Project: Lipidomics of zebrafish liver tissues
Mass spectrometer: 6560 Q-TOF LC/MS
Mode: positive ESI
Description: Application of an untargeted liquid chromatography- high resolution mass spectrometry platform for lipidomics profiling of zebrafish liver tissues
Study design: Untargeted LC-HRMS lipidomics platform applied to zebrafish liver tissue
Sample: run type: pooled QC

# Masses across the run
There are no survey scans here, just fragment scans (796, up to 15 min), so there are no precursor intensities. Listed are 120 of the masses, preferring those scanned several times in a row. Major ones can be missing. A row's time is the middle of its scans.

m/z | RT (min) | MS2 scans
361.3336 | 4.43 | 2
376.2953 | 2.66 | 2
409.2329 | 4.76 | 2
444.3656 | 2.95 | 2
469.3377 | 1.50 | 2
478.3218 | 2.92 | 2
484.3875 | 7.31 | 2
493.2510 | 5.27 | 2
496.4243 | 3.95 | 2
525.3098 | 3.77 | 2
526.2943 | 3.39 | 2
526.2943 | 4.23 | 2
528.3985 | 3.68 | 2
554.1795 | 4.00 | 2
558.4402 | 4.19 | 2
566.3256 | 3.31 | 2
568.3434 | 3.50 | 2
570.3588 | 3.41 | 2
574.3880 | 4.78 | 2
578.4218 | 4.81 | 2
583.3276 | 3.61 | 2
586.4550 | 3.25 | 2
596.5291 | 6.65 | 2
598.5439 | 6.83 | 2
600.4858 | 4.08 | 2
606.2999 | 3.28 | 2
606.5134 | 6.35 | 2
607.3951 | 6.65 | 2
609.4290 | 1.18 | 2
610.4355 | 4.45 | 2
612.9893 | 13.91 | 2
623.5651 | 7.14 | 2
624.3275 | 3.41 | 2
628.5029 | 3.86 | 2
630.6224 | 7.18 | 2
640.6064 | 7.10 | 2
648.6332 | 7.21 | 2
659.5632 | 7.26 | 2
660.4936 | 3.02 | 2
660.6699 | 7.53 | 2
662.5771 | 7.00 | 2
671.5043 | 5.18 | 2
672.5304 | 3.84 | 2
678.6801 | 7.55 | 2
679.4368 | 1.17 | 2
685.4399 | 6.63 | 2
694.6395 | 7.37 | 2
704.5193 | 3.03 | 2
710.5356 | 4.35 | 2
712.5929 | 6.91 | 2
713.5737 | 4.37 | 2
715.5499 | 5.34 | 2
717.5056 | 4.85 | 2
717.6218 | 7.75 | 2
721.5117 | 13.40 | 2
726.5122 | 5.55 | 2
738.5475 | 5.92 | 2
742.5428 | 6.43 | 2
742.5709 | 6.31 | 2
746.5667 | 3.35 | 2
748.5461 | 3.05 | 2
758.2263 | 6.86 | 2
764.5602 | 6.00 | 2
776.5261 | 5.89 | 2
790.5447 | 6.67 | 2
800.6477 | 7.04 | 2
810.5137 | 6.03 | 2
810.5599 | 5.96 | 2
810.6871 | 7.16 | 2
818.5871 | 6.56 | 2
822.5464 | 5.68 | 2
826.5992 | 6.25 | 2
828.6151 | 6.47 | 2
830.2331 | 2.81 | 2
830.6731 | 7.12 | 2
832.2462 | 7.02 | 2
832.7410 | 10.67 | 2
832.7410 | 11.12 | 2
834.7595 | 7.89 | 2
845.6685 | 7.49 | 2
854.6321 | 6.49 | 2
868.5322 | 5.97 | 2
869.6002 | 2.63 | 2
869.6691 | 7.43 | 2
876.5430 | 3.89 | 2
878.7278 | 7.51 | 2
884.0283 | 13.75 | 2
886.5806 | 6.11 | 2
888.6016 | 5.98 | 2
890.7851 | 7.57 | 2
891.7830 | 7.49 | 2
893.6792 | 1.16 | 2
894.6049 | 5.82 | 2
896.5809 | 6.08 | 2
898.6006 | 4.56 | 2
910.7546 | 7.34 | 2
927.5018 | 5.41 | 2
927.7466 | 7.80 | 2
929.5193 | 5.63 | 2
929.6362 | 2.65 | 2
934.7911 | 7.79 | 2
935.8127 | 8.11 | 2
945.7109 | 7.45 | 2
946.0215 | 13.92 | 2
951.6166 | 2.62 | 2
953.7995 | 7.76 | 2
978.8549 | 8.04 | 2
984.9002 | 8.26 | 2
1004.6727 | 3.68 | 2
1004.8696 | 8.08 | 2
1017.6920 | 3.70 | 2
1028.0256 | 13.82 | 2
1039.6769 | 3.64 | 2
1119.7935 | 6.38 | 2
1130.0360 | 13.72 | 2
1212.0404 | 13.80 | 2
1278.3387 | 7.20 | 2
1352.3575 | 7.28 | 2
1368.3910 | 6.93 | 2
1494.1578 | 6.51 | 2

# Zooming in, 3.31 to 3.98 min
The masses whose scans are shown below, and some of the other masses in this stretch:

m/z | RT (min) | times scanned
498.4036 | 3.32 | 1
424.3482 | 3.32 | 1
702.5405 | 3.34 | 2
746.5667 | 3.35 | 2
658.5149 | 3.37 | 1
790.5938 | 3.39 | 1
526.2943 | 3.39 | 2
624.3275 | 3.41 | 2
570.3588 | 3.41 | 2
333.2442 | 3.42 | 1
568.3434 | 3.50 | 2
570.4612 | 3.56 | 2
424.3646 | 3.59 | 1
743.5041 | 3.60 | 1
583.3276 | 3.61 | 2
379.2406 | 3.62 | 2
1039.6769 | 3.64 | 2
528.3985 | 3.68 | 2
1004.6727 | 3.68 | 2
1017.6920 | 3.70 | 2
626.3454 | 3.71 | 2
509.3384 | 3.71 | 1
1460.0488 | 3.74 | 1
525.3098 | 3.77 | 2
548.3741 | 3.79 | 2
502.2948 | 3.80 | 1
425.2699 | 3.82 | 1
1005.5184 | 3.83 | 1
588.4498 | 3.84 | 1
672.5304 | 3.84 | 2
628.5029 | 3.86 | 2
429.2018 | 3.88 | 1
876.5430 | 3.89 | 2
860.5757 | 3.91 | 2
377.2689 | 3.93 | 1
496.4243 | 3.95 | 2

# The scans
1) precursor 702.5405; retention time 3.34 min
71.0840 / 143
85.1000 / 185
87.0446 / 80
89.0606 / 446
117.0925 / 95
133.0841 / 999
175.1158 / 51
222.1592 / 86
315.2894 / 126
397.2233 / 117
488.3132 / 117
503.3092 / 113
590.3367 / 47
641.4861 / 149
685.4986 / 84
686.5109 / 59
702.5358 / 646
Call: Ion formula probably C35H76NO12+. A better scan would help confirm this.

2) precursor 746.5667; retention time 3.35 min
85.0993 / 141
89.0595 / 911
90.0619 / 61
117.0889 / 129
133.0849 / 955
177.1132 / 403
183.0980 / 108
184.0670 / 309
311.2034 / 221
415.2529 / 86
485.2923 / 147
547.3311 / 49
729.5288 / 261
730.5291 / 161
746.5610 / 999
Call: Ion C37H80NO13+, likely [M+NH4]+ of C37H76O13; structure open. Likely class: Organooxygen compounds. A better scan would help confirm this.
Ranked candidates for C37H76O13 [M+NH4]+: CCCCCCCCCCCCCOCCOCCOCCOCCOCCOCCOCCOCCOCCOCCOCCOCCO, p=0.27; CC(C)CCCCCCCCCCOCCOCCOCCOCCOCCOCCOCCOCCOCCOCCOCCOCCO, p=0.05; other, p=0.68
Assigned peaks: 89.0595 = C4H9O2+; 133.0849 = C6H13O3+; 415.2529 = C18H39O10+; 547.3311 = C24H51O13+ loss of C13H29N; 730.5291 = C36H76NO13+ loss of CH4; 746.5610 = C37H80NO13+ precursor

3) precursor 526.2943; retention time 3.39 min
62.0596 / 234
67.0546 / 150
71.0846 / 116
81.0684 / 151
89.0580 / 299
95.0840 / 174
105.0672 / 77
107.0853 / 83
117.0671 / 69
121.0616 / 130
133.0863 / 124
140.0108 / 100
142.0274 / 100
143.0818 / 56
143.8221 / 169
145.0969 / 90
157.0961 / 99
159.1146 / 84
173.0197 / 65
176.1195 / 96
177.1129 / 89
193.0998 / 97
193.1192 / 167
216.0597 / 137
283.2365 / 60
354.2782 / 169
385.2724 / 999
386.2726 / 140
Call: Fragments are those of a lysophosphatidylethanolamine. Mass fits LPE 22:6, C27H44NO7P, as [M+H]+.
Assigned peaks: 62.0596 = C2H8NO+; 67.0546 = C5H7+; 71.0846 = C5H11+; 107.0853 = C8H11+; 140.0108 = C2H7NO4P+; 173.0197 = C3H10O6P+; 385.2724 = C25H37O3+ loss of C2H8NO4P

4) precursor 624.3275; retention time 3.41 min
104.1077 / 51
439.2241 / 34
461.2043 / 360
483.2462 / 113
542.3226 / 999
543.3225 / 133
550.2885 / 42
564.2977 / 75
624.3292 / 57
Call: Tentatively the lipid PC 22:4;O (C30H52NO9P, [M+Na]+).
Assigned peaks: 104.1077 = C5H14NO+; 461.2043 = C23H35NaO6P+ loss of C7H17NO3; 483.2462 = C23H41NaO7P+ loss of C7H11NO2; 624.3292 = C30H52NNaO9P+ precursor

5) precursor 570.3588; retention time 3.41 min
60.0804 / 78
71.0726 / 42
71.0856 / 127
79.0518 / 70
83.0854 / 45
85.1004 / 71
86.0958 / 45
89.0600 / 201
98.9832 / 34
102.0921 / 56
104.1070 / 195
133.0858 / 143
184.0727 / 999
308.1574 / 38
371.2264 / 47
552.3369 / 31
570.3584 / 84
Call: Level 3: LPC 22:5 | C30H52NO7P | [M+H]+.
Assigned peaks: 60.0804 = C3H10N+; 71.0856 = C5H11+; 83.0854 = C6H11+; 85.1004 = C6H13+; 86.0958 = C5H12N+; 102.0921 = C5H12NO+; 104.1070 = C5H14NO+; 184.0727 = C5H15NO4P+; 570.3584 = C30H53NO7P+ precursor

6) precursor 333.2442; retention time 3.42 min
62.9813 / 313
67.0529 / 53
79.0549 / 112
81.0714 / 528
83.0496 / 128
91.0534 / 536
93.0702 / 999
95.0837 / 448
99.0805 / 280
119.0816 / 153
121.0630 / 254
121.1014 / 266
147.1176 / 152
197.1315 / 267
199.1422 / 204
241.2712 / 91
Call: The ion is C21H33O3+.
Ranked candidates for C21H32O3 [M+H]+: oxymetholone, CC12CC(=CO)C(=O)CC1CCC1C2CCC2(C)C1CCC2(C)O, p=0.29; 5beta-dihydrodeoxycorticosterone, CC12CCC(=O)CC1CCC1C2CCC2(C)C(C(=O)CO)CCC12, p=0.13; 21-Hydroxypregnenolone, CC12CCC(O)CC1=CCC1C2CCC2(C)C(C(=O)CO)CCC12, p=0.07; other, p=0.51
Assigned peaks: 79.0549 = C6H7+; 83.0496 = C5H7O+; 91.0534 = C7H7+; 93.0702 = C7H9+; 99.0805 = C6H11O+; 121.1014 = C9H13+; 147.1176 = C11H15+ loss of C10H18O3

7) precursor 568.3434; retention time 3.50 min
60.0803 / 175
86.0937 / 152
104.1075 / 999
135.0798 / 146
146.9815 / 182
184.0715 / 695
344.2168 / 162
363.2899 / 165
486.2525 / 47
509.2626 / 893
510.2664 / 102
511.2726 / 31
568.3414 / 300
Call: Ion C28H52NNaO7P+, likely [M+Na]+ of C28H52NO7P; structure open. Likely class: Glycerophospholipids.
Assigned peaks: 60.0803 = C3H10N+; 104.1075 = C5H14NO+; 135.0798 = C9H11O+; 146.9815 = C2H5NaO4P+; 363.2899 = C23H39O3+; 509.2626 = C25H43NaO7P+ loss of C3H9N; 568.3414 = C28H52NNaO7P+ precursor

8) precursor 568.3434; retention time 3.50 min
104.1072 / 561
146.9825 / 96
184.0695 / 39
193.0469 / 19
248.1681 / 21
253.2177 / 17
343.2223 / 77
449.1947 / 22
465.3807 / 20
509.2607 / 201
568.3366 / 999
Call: Ion C28H52NNaO7P+, likely [M+Na]+ of C28H52NO7P; structure open. Likely class: Glycerophospholipids.
Assigned peaks: 104.1072 = C5H14NO+; 146.9825 = C2H5NaO4P+; 509.2607 = C25H43NaO7P+ loss of C3H9N; 568.3366 = C28H52NNaO7P+ precursor

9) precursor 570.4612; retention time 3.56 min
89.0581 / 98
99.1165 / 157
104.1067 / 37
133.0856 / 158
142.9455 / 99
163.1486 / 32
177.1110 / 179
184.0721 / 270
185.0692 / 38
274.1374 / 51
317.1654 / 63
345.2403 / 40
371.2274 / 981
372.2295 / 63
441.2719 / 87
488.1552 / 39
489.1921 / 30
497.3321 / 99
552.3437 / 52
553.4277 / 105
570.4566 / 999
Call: Ion C29H64NO9+, likely [M+NH4]+ of C29H60O9; structure open. Likely class: Organooxygen compounds. A better scan would help confirm this.
Ranked candidates for C29H60O9 [M+NH4]+: CCCCCCCCCCCC(C)OCCOCCOCCOCCOCCOCCOCCOCCO, p=0.21; CCCCCCCCCCCCCOCCOCCOCCOCCOCCOCCOCCOCCO, p=0.11; CCCCCCCCCCC(CC)OCCOCCOCCOCCOCCOCCOCCOCCO (in silico), p=0.03; CCCCCCC(CCCCCC)OCCOCCOCCOCCOCCOCCOCCOCCO (in silico), p=0.03; other, p=0.62
Assigned peaks: 99.1165 = C7H15+; 133.0856 = C6H13O3+; 177.1110 = C8H17O4+; 371.2274 = C16H35O9+ loss of C13H29N; 553.4277 = C29H61O9+ loss of NH3; 570.4566 = C29H64NO9+ precursor

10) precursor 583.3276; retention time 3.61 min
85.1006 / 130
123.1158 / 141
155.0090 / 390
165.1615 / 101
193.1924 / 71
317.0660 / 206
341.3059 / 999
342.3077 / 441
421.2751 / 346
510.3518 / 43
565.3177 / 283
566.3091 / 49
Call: Ion formula probably C27H52O11P+. A better scan would help confirm this.

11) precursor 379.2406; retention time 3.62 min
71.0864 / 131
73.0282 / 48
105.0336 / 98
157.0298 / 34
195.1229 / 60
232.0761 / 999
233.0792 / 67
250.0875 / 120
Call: The ion is C24H31N2O2+. Another ion of the same compound would help confirm this. Some main peaks are unassigned, so the spectrum may be mixed.

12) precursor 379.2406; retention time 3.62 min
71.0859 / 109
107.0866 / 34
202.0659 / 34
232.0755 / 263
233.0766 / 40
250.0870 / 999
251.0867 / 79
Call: Best structure, with high confidence: Octocrylene, CCCCC(CC)COC(=O)C(C#N)=C(c1ccccc1)c1ccccc1 (C24H27NO2, [M+NH4]+). Likely class: Benzene and substituted derivatives.
Ranked candidates for C24H27NO2 [M+NH4]+: Octocrylene, CCCCC(CC)COC(=O)C(C#N)=C(c1ccccc1)c1ccccc1, p=0.92; other, p=0.08
Assigned peaks: 71.0859 = C5H11+; 250.0870 = C16H12NO2+ from *OC(=O)C(C#N)=C(c1ccccc1)c1ccccc1

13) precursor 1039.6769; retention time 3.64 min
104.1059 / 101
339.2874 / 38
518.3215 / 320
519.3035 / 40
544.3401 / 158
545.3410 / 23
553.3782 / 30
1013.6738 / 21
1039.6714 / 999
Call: Tentatively the lipid LPC 18:2 (C26H50NO7P, [2M+H]+). Another ion of the same compound would help confirm this.
Assigned peaks: 104.1059 = C5H14NO+; 339.2874 = C21H39O3+; 518.3215 = C26H49NO7P+; 1039.6714 = C52H101N2O14P2+ precursor

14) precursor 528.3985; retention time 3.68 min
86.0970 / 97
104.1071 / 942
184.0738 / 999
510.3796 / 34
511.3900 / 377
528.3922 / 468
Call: Small ions: 104.1071 C5H14NO+, 86.0970 C5H12N+. Possible markers: 104.1071 (choline). No formula scored well. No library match.

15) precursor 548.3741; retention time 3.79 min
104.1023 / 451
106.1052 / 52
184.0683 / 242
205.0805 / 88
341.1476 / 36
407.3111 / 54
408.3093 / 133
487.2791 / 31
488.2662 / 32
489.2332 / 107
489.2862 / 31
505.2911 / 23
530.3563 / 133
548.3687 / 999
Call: The ion is C28H55NO7P+.

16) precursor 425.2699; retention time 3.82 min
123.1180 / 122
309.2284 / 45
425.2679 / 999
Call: The ion is C25H38NaO4+. Another ion of the same compound would help confirm this.

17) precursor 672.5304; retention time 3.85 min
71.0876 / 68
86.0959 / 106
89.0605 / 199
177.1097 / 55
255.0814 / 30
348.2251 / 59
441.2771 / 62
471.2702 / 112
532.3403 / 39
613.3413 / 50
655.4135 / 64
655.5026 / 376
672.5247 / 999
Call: Ion formula probably C34H74NO11+. A better scan would help confirm this.
Assigned peaks: 89.0605 = C4H9O2+; 655.5026 = C34H71O11+ loss of NH3; 672.5247 = C34H74NO11+ precursor

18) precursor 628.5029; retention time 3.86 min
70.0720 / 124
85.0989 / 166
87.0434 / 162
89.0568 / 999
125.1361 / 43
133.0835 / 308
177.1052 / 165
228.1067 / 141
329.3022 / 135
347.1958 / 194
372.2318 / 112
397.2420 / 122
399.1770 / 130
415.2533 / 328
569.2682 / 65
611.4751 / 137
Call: Ion formula probably C32H70NO10+. Some main peaks are unassigned, so the spectrum may be mixed.

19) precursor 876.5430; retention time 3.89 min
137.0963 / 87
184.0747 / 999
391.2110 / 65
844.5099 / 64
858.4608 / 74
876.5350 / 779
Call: [M+H]+ of C48H78NO11P; a weak lead is CCC=CCC(O)C=CC=CC=CC(O)CC=CCC=CCCC(=O)OCC(COP(=O)([O-])OCC[N+](C)(C)C)OC(=O)CCCCCCCCc1oc(CCC)c(C)c1C or something close to it.
Ranked candidates for C48H78NO11P [M+H]+: CCC=CCC(O)C=CC=CC=CC(O)CC=CCC=CCCC(=O)OCC(COP(=O)([O-])OCC[N+](C)(C)C)OC(=O)CCCCCCCCc1oc(CCC)c(C)c1C, p=0.20; CCC=CCC(O)C=CC=CCC=CC=CC(O)C=CCCCC(=O)OC(COC(=O)CCCCCCCCc1oc(CCC)c(C)c1C)COP(=O)([O-])OCC[N+](C)(C)C, p=0.10; CCC=CCC(O)C=CC=CCC=CC=CC(O)C=CCCCC(=O)OCC(COP(=O)([O-])OCC[N+](C)(C)C)OC(=O)CCCCCCCCc1oc(CCC)c(C)c1C, p=0.05; other, p=0.65
Assigned peaks: 137.0963 = C9H13O+; 184.0747 = C12H10NO+; 844.5099 = C47H75NO10P+ loss of CH4O; 876.5350 = C48H79NO11P+ precursor

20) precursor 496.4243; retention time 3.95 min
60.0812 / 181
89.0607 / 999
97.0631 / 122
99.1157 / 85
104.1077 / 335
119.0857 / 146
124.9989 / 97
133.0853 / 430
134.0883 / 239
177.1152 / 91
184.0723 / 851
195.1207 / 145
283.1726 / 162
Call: Small ions: 119.0857 C9H11+, 104.1077 C5H14NO+, 99.1157 C7H15+, 60.0812 C3H10N+. Possible markers: 104.1077 (choline). No formula scored well. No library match.

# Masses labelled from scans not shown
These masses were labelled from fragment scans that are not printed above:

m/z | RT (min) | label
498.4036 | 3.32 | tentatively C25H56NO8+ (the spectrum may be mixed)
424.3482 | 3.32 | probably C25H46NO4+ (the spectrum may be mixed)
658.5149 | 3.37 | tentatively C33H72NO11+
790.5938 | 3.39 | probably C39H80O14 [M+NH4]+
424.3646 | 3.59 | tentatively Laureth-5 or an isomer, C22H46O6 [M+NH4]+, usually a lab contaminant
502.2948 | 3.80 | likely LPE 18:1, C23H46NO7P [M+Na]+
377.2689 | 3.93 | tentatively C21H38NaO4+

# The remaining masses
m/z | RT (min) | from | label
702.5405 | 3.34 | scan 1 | tentatively C35H76NO12+
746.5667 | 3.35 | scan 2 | probably C37H76O13 [M+NH4]+
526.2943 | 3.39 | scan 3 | LPE 22:6, C27H44NO7P [M+H]+
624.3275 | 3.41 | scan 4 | tentatively PC 22:4;O, C30H52NO9P [M+Na]+
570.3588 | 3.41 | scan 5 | LPC 22:5, C30H52NO7P [M+H]+
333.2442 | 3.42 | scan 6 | C21H33O3+
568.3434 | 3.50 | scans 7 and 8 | probably C28H52NO7P [M+Na]+
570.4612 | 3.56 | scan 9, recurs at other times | probably C29H60O9 [M+NH4]+ (perhaps background, or a peak's tail)
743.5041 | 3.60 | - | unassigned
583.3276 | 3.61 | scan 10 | tentatively C27H52O11P+
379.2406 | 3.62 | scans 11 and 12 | Octocrylene, C24H27NO2 [M+NH4]+, usually a lab contaminant
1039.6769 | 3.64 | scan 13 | tentatively LPC 18:2, C26H50NO7P [2M+H]+
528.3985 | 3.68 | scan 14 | unassigned
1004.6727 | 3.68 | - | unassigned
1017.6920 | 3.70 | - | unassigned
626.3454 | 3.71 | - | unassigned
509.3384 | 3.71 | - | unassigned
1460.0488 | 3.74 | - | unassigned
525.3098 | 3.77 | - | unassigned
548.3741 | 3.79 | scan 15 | probably C28H55NO7P+
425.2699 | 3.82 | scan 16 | probably C25H38NaO4+
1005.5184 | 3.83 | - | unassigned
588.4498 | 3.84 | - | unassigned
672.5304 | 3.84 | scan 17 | tentatively C34H74NO11+
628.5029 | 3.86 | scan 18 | tentatively C32H70NO10+ (the spectrum may be mixed)
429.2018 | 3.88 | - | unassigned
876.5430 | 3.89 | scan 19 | tentatively CCC=CCC(O)C=CC=CC=CC(O)CC=CCC=CCCC(=O)OCC(COP(=O)([O-])OCC[N+](C)(C)C)OC(=O)CCCCCCCCc1oc(CCC)c(C)c1C or an isomer, C48H78NO11P [M+H]+
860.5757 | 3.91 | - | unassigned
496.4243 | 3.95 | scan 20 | unassigned